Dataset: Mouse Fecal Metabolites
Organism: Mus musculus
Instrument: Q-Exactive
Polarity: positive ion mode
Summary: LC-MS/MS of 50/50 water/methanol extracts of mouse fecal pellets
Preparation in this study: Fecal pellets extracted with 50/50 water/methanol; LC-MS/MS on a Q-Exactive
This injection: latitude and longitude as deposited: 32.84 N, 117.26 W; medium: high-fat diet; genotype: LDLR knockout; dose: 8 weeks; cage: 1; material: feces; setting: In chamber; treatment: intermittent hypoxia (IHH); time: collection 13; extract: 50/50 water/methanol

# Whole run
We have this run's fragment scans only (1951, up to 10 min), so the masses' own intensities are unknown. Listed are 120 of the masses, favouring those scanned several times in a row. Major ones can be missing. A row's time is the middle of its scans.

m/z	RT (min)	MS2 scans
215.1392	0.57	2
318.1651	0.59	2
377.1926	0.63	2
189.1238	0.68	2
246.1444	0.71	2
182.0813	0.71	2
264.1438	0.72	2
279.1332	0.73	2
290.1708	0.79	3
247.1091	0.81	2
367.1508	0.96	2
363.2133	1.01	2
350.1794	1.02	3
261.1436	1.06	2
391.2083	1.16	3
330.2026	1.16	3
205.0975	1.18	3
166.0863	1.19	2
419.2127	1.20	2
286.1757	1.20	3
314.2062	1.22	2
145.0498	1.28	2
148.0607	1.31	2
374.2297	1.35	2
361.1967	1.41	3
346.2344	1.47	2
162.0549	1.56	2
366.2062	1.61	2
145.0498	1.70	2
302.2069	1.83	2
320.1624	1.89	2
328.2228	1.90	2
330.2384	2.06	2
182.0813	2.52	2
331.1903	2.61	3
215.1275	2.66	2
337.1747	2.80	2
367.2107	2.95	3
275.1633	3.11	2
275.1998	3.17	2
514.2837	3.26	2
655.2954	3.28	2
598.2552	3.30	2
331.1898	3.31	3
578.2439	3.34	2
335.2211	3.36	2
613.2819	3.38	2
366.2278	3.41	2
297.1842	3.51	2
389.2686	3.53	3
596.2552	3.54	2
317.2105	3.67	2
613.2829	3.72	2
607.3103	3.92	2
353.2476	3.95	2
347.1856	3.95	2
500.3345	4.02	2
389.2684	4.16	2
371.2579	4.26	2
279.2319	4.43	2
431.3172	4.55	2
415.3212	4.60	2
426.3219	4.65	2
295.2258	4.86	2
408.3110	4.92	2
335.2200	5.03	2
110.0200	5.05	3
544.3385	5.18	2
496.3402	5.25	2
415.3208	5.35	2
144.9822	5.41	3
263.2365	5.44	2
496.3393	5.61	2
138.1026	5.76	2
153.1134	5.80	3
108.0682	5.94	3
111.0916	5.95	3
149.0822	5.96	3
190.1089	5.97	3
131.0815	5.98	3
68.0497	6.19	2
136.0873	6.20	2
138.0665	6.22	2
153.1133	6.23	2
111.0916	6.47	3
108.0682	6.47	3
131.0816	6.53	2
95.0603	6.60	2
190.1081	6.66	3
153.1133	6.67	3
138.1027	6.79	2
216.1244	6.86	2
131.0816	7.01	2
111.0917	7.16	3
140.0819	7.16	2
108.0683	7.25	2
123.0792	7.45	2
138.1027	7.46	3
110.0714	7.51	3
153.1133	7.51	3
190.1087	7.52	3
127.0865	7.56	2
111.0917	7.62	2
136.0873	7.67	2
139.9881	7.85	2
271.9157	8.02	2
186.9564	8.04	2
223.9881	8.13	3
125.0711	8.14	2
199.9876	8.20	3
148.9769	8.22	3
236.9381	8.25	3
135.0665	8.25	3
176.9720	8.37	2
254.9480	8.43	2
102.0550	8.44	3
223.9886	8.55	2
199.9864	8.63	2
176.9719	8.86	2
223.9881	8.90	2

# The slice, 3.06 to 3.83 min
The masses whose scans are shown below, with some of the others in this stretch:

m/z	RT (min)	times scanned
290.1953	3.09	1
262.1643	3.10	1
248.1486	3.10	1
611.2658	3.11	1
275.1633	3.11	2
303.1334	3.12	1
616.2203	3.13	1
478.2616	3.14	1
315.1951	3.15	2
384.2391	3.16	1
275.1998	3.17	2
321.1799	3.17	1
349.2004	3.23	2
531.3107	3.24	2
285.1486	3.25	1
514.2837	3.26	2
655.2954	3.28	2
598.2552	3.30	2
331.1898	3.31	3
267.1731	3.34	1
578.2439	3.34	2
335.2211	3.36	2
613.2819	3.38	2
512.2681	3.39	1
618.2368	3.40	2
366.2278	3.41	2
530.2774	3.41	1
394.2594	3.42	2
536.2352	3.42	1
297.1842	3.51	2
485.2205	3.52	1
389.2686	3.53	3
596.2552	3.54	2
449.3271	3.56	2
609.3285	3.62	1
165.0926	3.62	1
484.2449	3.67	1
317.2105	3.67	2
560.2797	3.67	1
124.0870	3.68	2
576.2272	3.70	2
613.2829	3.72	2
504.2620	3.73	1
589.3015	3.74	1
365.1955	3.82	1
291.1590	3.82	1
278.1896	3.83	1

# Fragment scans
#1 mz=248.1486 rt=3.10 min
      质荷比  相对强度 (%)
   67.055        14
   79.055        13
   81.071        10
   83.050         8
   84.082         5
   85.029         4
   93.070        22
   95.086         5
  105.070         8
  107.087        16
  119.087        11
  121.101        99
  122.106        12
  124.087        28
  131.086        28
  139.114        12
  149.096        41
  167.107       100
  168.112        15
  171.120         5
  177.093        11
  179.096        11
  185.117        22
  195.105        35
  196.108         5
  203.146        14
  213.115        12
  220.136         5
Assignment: C11H22NO5+; most likely C11H18O5 as [M+NH4]+. No structure assigned. (p = 0.97).
Peak assignments:
- 67.055: C5H7+
- 79.055: C6H7+
- 81.071: C6H9+
- 83.050: C5H7O+
- 85.029: C4H5O2+
- 93.070: C7H9+
- 95.086: C7H11+
- 105.070: C8H9+
- 107.087: C8H11+
- 121.101: C9H13+
- 131.086: C10H11+
- 149.096: C10H13O+
- 167.107: C10H15O2+
- 185.117: C10H17O3+ (CH5NO2 lost)

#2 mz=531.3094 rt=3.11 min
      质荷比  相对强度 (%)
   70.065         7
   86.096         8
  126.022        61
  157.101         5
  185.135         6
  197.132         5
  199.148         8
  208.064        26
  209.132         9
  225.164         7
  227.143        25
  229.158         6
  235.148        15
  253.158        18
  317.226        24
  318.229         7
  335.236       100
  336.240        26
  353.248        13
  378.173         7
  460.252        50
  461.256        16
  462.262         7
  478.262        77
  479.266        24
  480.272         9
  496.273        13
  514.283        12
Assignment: C26H47N2O7S+; most likely C26H43NO7S as [M+NH4]+. No structure assigned. (p = 0.96). Likely class: Steroids and steroid derivatives.
Candidates for C26H43NO7S [M+NH4]+, with the chance of each:
- 7-oxo-taurodeoxycholate, CC(CCC(=O)NCCS(=O)(=O)O)C1CCC2C3C(=O)CC4CC(O)CCC4(C)C3CC(O)C12C (0.44)
- not listed (0.56)
Peak assignments:
- 70.065: C4H8N+
- 86.096: C5H12N+
- 126.022: C2H8NO3S+
- 157.101: C12H13+
- 185.135: C11H21S+
- 197.132: C15H17+
- 199.148: C15H19+
- 208.064: C7H14NO4S+
- 225.164: C17H21+
- 227.143: C16H19O+
- 229.158: C16H21O+
- 460.252: C26H38NO4S+
- 478.262: C26H40NO5S+ (2 H2O + NH3 lost)
- 496.273: C26H42NO6S+ (H2O + NH3 lost)
- 514.283: C26H44NO7S+ (NH3 lost)

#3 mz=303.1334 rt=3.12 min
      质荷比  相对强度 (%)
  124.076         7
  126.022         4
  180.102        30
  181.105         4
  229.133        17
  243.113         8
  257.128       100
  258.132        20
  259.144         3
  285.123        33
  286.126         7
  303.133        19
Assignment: Composition C16H19N2O4+; not identified further. (p = 0.99).
Peak assignments:
- 124.076: C7H10NO+
- 180.102: C10H14NO2+
- 229.133: C14H17N2O+ (C2H2O3 lost)
- 243.113: C14H15N2O2+ (C2H4O2 lost)
- 257.128: C15H17N2O2+ (CH2O2 lost)
- 285.123: C16H17N2O3+ (H2O lost)
- 303.133: C16H19N2O4+ (precursor)

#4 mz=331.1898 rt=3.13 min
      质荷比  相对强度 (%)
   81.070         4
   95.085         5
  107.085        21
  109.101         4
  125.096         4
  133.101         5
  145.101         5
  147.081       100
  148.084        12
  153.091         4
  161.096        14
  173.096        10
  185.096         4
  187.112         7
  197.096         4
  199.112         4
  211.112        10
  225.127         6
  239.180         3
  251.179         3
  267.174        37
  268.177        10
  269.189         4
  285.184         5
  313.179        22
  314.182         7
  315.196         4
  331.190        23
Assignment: Composition C20H27O4+; not identified further. (p = 1.00).
Peak assignments:
- 95.085: C7H11+
- 107.085: C8H11+
- 125.096: C8H13O+
- 133.101: C10H13+
- 145.101: C11H13+
- 147.081: C10H11O+
- 153.091: C9H13O2+
- 161.096: C11H13O+
- 173.096: C12H13O+
- 185.096: C13H13O+
- 187.112: C13H15O+
- 211.112: C15H15O+
- 225.127: C16H17O+
- 267.174: C19H23O+ (CH2O2 + H2O lost)
- 269.189: C19H25O+ (CH2O3 lost)
- 285.184: C19H25O2+ (CH2O2 lost)
- 313.179: C20H25O3+ (H2O lost)
- 331.190: C20H27O4+ (precursor)

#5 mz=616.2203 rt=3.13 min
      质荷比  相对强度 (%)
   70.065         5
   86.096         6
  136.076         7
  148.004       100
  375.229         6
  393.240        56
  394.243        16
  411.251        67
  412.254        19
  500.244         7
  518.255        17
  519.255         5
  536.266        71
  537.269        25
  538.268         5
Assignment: C26H43NNaO10S2+; most likely C26H43NO10S2 as [M+Na]+. No structure assigned. (p = 0.99). Likely class: Steroids and steroid derivatives.
Candidates for C26H43NO10S2 [M+Na]+, with the chance of each:
- CC(CCC(=O)NCCS(=O)(=O)O)C1CCC2C3C(=O)CC4CC(OS(=O)(=O)O)CCC4(C)C3CC(O)C12C (in silico) (0.07)
- CC(CCC(=O)NCCS(=O)(=O)O)C1CCC2C3C(OS(=O)(=O)O)CC4CC(=O)CCC4(C)C3CC(O)C12C (in silico) (0.04)
- not listed (0.89)
Peak assignments:
- 70.065: C4H8N+
- 86.096: C5H12N+
- 136.076: C8H10NO+
- 411.251: C24H36NaO4+
- 518.255: C26H41NNaO6S+ (H2O4S lost)
- 536.266: C26H43NNaO7S+ (SO3 lost)

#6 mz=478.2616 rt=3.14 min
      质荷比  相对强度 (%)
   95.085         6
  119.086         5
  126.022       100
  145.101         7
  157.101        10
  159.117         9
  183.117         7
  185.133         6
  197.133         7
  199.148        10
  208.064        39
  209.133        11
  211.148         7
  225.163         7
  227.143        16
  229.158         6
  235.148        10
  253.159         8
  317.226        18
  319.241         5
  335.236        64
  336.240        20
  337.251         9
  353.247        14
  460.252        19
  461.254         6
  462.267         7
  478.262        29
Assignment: Composition C26H40NO5S+; not identified further. (p = 1.00). Likely class: Steroids and steroid derivatives.
Peak assignments:
- 95.085: C7H11+
- 119.086: C9H11+
- 126.022: C2H8NO3S+
- 145.101: C11H13+
- 157.101: C12H13+
- 159.117: C12H15+
- 183.117: C14H15+
- 185.133: C14H17+
- 197.133: C15H17+
- 199.148: C15H19+
- 208.064: C7H14NO4S+
- 209.133: C16H17+
- 211.148: C16H19+
- 225.163: C17H21+
- 227.143: C16H19O+
- 229.158: C16H21O+
- 235.148: C18H19+
- 253.159: C18H21O+
- 317.226: C24H29+
- 319.241: C24H31+
- 335.236: C24H31O+
- 337.251: C24H33O+
- 353.247: C24H33O2+
- 460.252: C26H38NO4S+ (H2O lost)
- 478.262: C26H40NO5S+ (precursor)

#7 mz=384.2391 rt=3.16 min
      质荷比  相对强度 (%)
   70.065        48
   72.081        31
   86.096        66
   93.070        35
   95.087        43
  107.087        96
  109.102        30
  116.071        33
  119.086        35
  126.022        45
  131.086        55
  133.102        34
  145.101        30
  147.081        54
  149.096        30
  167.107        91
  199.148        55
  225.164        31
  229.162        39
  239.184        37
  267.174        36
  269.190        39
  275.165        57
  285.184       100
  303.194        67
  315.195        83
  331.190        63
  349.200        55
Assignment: Composition C20H34NO6+; not identified further. (p = 0.92).
Peak assignments:
- 93.070: C7H9+
- 95.087: C7H11+
- 119.086: C9H11+
- 131.086: C10H11+
- 133.102: C10H13+
- 145.101: C11H13+
- 147.081: C10H11O+
- 149.096: C10H13O+
- 167.107: C10H15O2+
- 199.148: C15H19+
- 225.164: C17H21+
- 267.174: C19H23O+
- 269.190: C19H25O+
- 275.165: C17H23O3+
- 285.184: C19H25O2+
- 303.194: C19H27O3+
- 331.190: C20H27O4+ (2 H2O + NH3 lost)
- 349.200: C20H29O5+ (H2O + NH3 lost)

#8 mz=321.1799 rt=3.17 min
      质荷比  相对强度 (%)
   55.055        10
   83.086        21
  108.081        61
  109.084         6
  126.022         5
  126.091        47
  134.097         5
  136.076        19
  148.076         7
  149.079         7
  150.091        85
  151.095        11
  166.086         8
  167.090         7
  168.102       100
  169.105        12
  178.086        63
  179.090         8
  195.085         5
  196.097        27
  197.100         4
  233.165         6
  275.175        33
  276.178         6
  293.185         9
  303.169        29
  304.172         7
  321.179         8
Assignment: C17H25N2O4+; most likely C17H24N2O4 as [M+H]+. No structure assigned. (p = 0.92).
Peak assignments:
- 55.055: C4H7+
- 83.086: C6H11+
- 108.081: C7H10N+
- 126.091: C7H12NO+
- 134.097: C9H12N+
- 136.076: C8H10NO+
- 148.076: C9H10NO+
- 150.091: C9H12NO+
- 166.086: C9H12NO2+
- 168.102: C9H14NO2+
- 178.086: C10H12NO2+
- 196.097: C10H14NO3+
- 233.165: C14H21N2O+ (C3H4O3 lost)
- 275.175: C16H23N2O2+ (CH2O2 lost)
- 293.185: C16H25N2O3+ (CO lost)
- 303.169: C17H23N2O3+ (H2O lost)
- 321.179: C17H25N2O4+ (precursor)

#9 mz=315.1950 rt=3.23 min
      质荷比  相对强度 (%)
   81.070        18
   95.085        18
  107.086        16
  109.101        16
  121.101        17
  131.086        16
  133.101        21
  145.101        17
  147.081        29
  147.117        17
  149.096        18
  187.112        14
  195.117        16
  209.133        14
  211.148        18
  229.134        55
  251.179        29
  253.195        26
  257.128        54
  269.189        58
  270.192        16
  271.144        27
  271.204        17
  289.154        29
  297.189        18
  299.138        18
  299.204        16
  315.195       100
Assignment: Composition C20H27O3+; not identified further. (p = 0.98).
Peak assignments:
- 81.070: C6H9+
- 95.085: C7H11+
- 107.086: C8H11+
- 109.101: C8H13+
- 121.101: C9H13+
- 131.086: C10H11+
- 133.101: C10H13+
- 145.101: C11H13+
- 147.081: C10H11O+
- 147.117: C11H15+
- 149.096: C10H13O+
- 187.112: C13H15O+
- 195.117: C15H15+
- 209.133: C16H17+
- 211.148: C16H19+
- 251.179: C19H23+ (CH2O2 + H2O lost)
- 253.195: C19H25+ (CH2O3 lost)
- 269.189: C19H25O+ (CH2O2 lost)
- 271.204: C19H27O+ (CO2 lost)
- 315.195: C20H27O3+ (precursor)

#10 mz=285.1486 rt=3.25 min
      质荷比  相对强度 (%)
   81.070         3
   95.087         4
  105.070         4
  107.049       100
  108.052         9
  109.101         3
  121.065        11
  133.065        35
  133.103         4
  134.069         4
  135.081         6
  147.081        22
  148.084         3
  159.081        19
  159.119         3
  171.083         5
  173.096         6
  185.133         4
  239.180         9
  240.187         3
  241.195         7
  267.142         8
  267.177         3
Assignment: Composition C18H21O3+; not identified further. (p = 1.00).
Peak assignments:
- 107.049: C7H7O+
- 121.065: C8H9O+
- 133.065: C9H9O+
- 135.081: C9H11O+
- 147.081: C10H11O+
- 159.081: C11H11O+
- 173.096: C12H13O+

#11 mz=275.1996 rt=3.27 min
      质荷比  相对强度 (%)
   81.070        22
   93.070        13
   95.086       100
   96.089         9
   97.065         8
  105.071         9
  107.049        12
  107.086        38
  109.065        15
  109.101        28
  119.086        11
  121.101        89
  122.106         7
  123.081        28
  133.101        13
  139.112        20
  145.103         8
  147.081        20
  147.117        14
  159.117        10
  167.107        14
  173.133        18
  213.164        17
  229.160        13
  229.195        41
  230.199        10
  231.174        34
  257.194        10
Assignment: Composition C18H27O2+; not identified further. (p = 1.00).
Peak assignments:
- 81.070: C6H9+
- 93.070: C7H9+
- 95.086: C7H11+
- 97.065: C6H9O+
- 105.071: C8H9+
- 107.049: C7H7O+
- 107.086: C8H11+
- 109.065: C7H9O+
- 109.101: C8H13+
- 119.086: C9H11+
- 121.101: C9H13+
- 123.081: C8H11O+
- 133.101: C10H13+
- 139.112: C9H15O+
- 147.081: C10H11O+
- 147.117: C11H15+
- 159.117: C12H15+
- 167.107: C10H15O2+
- 173.133: C13H17+
- 213.164: C16H21+ (C2H6O2 lost)
- 229.160: C16H21O+ (C2H6O lost)
- 229.195: C17H25+ (CH2O2 lost)
- 231.174: C16H23O+ (C2H4O lost)

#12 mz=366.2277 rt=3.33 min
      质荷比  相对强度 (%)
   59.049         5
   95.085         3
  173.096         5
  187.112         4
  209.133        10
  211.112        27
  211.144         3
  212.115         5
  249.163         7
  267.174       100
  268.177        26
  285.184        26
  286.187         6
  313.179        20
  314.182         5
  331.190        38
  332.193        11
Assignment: C20H32NO5+; most likely C20H28O5 as [M+NH4]+. No structure assigned. (p = 0.95). Likely class: Prenol lipids.
Peak assignments:
- 59.049: C3H7O+
- 173.096: C12H13O+
- 187.112: C13H15O+
- 249.163: C19H21+
- 267.174: C19H23O+
- 285.184: C19H25O2+
- 313.179: C20H25O3+ (2 H2O + NH3 lost)
- 331.190: C20H27O4+ (H2O + NH3 lost)

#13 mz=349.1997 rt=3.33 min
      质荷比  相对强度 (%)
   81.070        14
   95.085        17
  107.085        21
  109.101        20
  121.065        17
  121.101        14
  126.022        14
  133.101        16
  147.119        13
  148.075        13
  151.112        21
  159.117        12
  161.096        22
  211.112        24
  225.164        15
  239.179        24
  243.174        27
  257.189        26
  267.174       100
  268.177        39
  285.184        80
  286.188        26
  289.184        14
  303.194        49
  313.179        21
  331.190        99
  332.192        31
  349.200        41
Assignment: Composition C20H29O5+; not identified further. (p = 1.00). Likely class: Prenol lipids.
Peak assignments:
- 81.070: C6H9+
- 95.085: C7H11+
- 107.085: C8H11+
- 109.101: C8H13+
- 121.065: C8H9O+
- 121.101: C9H13+
- 133.101: C10H13+
- 151.112: C10H15O+
- 159.117: C12H15+
- 161.096: C11H13O+
- 225.164: C17H21+
- 239.179: C18H23+
- 243.174: C17H23O+
- 257.189: C18H25O+ (C2H4O4 lost)
- 267.174: C19H23O+
- 285.184: C19H25O2+ (CH2O2 + H2O lost)
- 303.194: C19H27O3+ (CH2O2 lost)
- 313.179: C20H25O3+ (2 H2O lost)
- 331.190: C20H27O4+ (H2O lost)
- 349.200: C20H29O5+ (precursor)

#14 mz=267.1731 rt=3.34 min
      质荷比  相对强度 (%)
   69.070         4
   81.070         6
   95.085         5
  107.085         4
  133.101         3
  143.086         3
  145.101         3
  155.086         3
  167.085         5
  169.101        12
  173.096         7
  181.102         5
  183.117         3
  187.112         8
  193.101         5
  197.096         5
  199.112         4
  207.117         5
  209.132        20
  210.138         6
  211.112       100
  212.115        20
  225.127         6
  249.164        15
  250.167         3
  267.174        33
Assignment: Composition C19H23O+; not identified further. (p = 0.99).
Peak assignments:
- 81.070: C6H9+
- 95.085: C7H11+
- 167.085: C13H11+
- 169.101: C13H13+ (C6H10O lost)
- 173.096: C12H13O+ (C7H10 lost)
- 181.102: C14H13+ (C5H10O lost)
- 187.112: C13H15O+ (C6H8 lost)
- 193.101: C15H13+ (C4H10O lost)
- 197.096: C14H13O+ (C5H10 lost)
- 207.117: C16H15+ (C3H8O lost)
- 209.132: C16H17+ (C3H6O lost)
- 211.112: C15H15O+ (C4H8 lost)
- 225.127: C16H17O+ (C3H6 lost)
- 249.164: C19H21+ (H2O lost)
- 267.174: C19H23O+ (precursor)

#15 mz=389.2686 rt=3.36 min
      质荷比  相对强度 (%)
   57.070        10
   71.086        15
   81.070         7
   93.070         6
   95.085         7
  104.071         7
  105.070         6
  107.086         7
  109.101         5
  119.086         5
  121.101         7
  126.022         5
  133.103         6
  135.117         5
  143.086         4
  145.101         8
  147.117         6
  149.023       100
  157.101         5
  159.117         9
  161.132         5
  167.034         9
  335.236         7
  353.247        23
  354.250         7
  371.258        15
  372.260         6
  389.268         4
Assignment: Composition C24H37O4+; not identified further. (p = 1.00). Likely class: Steroids and steroid derivatives.
Peak assignments:
- 57.070: C4H9+
- 71.086: C5H11+
- 81.070: C6H9+
- 93.070: C7H9+
- 95.085: C7H11+
- 105.070: C8H9+
- 107.086: C8H11+
- 109.101: C8H13+
- 119.086: C9H11+
- 121.101: C9H13+
- 135.117: C10H15+
- 145.101: C11H13+
- 147.117: C11H15+
- 149.023: C8H5O3+
- 157.101: C12H13+
- 159.117: C12H15+
- 161.132: C12H17+
- 167.034: C8H7O4+
- 335.236: C24H31O+ (3 H2O lost)
- 353.247: C24H33O2+ (2 H2O lost)
- 371.258: C24H35O3+ (H2O lost)
- 389.268: C24H37O4+ (precursor)

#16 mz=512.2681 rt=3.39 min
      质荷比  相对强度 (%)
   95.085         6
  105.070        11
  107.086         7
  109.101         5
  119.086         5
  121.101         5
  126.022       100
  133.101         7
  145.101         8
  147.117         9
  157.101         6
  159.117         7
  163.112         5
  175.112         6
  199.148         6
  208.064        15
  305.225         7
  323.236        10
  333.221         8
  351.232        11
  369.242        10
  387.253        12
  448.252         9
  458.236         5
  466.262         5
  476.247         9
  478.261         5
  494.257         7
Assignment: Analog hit: taurohyocholic acid | CC(CCC(=O)NCCS(=O)(=O)O)C1CCC2C3C(O)C(O)C4CC(O)CCC4(C)C3CCC12C | [M+H-2H2O]+ | delta +31.9898 | +O2. Ion formula C26H42NO7S+. The scaffold is a hypothesis.
Peak assignments:
- 95.085: C7H11+
- 105.070: C8H9+
- 107.086: C8H11+
- 109.101: C8H13+
- 119.086: C9H11+
- 121.101: C9H13+
- 126.022: C2H8NO3S+
- 133.101: C10H13+
- 145.101: C11H13+
- 147.117: C11H15+
- 157.101: C12H13+
- 159.117: C12H15+
- 163.112: C11H15O+
- 175.112: C12H15O+
- 199.148: C15H19+
- 208.064: C7H14NO4S+
- 351.232: C24H31O2+
- 369.242: C24H33O3+
- 387.253: C24H35O4+
- 494.257: C26H40NO6S+ (H2O lost)

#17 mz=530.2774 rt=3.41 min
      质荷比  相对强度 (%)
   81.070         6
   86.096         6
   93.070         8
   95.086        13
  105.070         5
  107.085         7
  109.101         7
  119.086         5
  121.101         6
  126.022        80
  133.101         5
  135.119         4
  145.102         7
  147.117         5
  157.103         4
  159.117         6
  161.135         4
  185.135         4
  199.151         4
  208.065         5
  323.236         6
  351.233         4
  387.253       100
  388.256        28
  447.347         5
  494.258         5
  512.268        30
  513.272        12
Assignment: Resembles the [M+H]+ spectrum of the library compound (CC(CCC(=O)NCCS(=O)(=O)O)C1CCC2C3C=CC4CC(=O)CCC4(C)C3CC(O)C12C, m/z 496.2727); the precursor differs by +H2O2. Formula C26H43NO8S, [M+H]+. Treat the relationship as a lead only.
Peak assignments:
- 81.070: C6H9+
- 86.096: C5H12N+
- 93.070: C7H9+
- 95.086: C7H11+
- 105.070: C8H9+
- 107.085: C8H11+
- 109.101: C8H13+
- 119.086: C9H11+
- 121.101: C9H13+
- 126.022: C2H8NO3S+
- 133.101: C10H13+
- 145.102: C11H13+
- 147.117: C11H15+
- 159.117: C12H15+
- 185.135: C11H21S+
- 199.151: C12H23S+
- 208.065: C7H14NO4S+
- 387.253: C24H35O4+
- 494.258: C26H40NO6S+ (2 H2O lost)
- 512.268: C26H42NO7S+ (H2O lost)

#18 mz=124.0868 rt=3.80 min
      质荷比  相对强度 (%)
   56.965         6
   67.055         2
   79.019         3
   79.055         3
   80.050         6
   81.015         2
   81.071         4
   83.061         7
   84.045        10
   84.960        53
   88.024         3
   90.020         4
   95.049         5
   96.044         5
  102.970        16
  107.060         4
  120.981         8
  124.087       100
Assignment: Tentative composition C6H10N3+.

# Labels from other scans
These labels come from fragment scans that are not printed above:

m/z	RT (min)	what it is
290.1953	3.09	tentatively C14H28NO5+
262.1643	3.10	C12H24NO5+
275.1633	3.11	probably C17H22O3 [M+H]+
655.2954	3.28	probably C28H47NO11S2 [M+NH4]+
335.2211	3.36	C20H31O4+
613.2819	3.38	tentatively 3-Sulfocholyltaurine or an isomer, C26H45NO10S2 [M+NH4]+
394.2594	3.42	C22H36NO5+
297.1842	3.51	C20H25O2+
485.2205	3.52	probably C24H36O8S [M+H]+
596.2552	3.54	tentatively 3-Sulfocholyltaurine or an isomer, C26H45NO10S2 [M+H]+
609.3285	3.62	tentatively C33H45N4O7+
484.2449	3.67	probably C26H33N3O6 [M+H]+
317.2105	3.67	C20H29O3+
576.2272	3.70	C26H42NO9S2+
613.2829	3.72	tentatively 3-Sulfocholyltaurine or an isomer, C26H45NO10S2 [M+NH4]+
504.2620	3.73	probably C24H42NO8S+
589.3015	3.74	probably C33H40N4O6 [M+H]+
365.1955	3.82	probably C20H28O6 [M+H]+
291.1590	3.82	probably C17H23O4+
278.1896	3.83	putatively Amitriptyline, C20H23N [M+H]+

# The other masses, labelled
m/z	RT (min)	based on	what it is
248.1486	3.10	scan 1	probably C11H18O5 [M+NH4]+
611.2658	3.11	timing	probably [M+NH4]+ of the molecule that gives 616.2203 (C26H43NO10S2)
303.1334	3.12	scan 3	C16H19N2O4+
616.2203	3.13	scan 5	probably C26H43NO10S2 [M+Na]+
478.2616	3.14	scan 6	C26H40NO5S+
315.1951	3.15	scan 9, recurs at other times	C20H27O3+ (perhaps background, or a peak's tail)
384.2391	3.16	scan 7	C20H34NO6+
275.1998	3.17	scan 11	C18H27O2+
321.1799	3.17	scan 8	probably C17H24N2O4 [M+H]+
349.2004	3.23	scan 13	C20H29O5+
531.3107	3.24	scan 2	probably C26H43NO7S [M+NH4]+
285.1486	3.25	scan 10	C18H21O3+
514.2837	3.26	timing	probably [M+H]+ of the molecule that gives 531.3107 (C26H43NO7S)
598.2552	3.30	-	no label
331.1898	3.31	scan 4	C20H27O4+
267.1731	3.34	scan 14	C19H23O+
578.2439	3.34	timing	probably [M+H-H2O]+ of the molecule that gives 613.2819 (tentatively 3-Sulfocholyltaurine or an isomer)
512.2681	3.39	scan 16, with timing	probably [M+H-H2O]+ of the molecule that gives 530.2774 (C26H43NO8S)
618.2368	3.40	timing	probably [M+Na]+ of the molecule that gives 613.2819 (tentatively 3-Sulfocholyltaurine or an isomer)
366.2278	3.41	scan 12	probably C20H28O5 [M+NH4]+
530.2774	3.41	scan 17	probably C26H43NO8S [M+H]+
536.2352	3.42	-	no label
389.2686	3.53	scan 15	C24H37O4+
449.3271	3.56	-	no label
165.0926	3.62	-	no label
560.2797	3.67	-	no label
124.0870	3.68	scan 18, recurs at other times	tentatively C6H10N3+ (perhaps background, or a peak's tail)

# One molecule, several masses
- At 3.13 min, 2 masses probably come from one molecule, C26H43NO10S2: 616.2203 [M+Na]+ and 611.2658 [M+NH4]+.
- At 3.24 min, 2 masses probably come from one molecule, C26H43NO7S: 531.3107 [M+NH4]+ and 514.2837 [M+H]+.
- At 3.38 min, 3 masses probably come from one molecule, tentatively 3-Sulfocholyltaurine or an isomer (C26H45NO10S2): 613.2819 [M+NH4]+, 618.2368 [M+Na]+ and 578.2439 [M+H-H2O]+.
- At 3.41 min, 2 masses probably come from one molecule, C26H43NO8S: 530.2774 [M+H]+ and 512.2681 [M+H-H2O]+.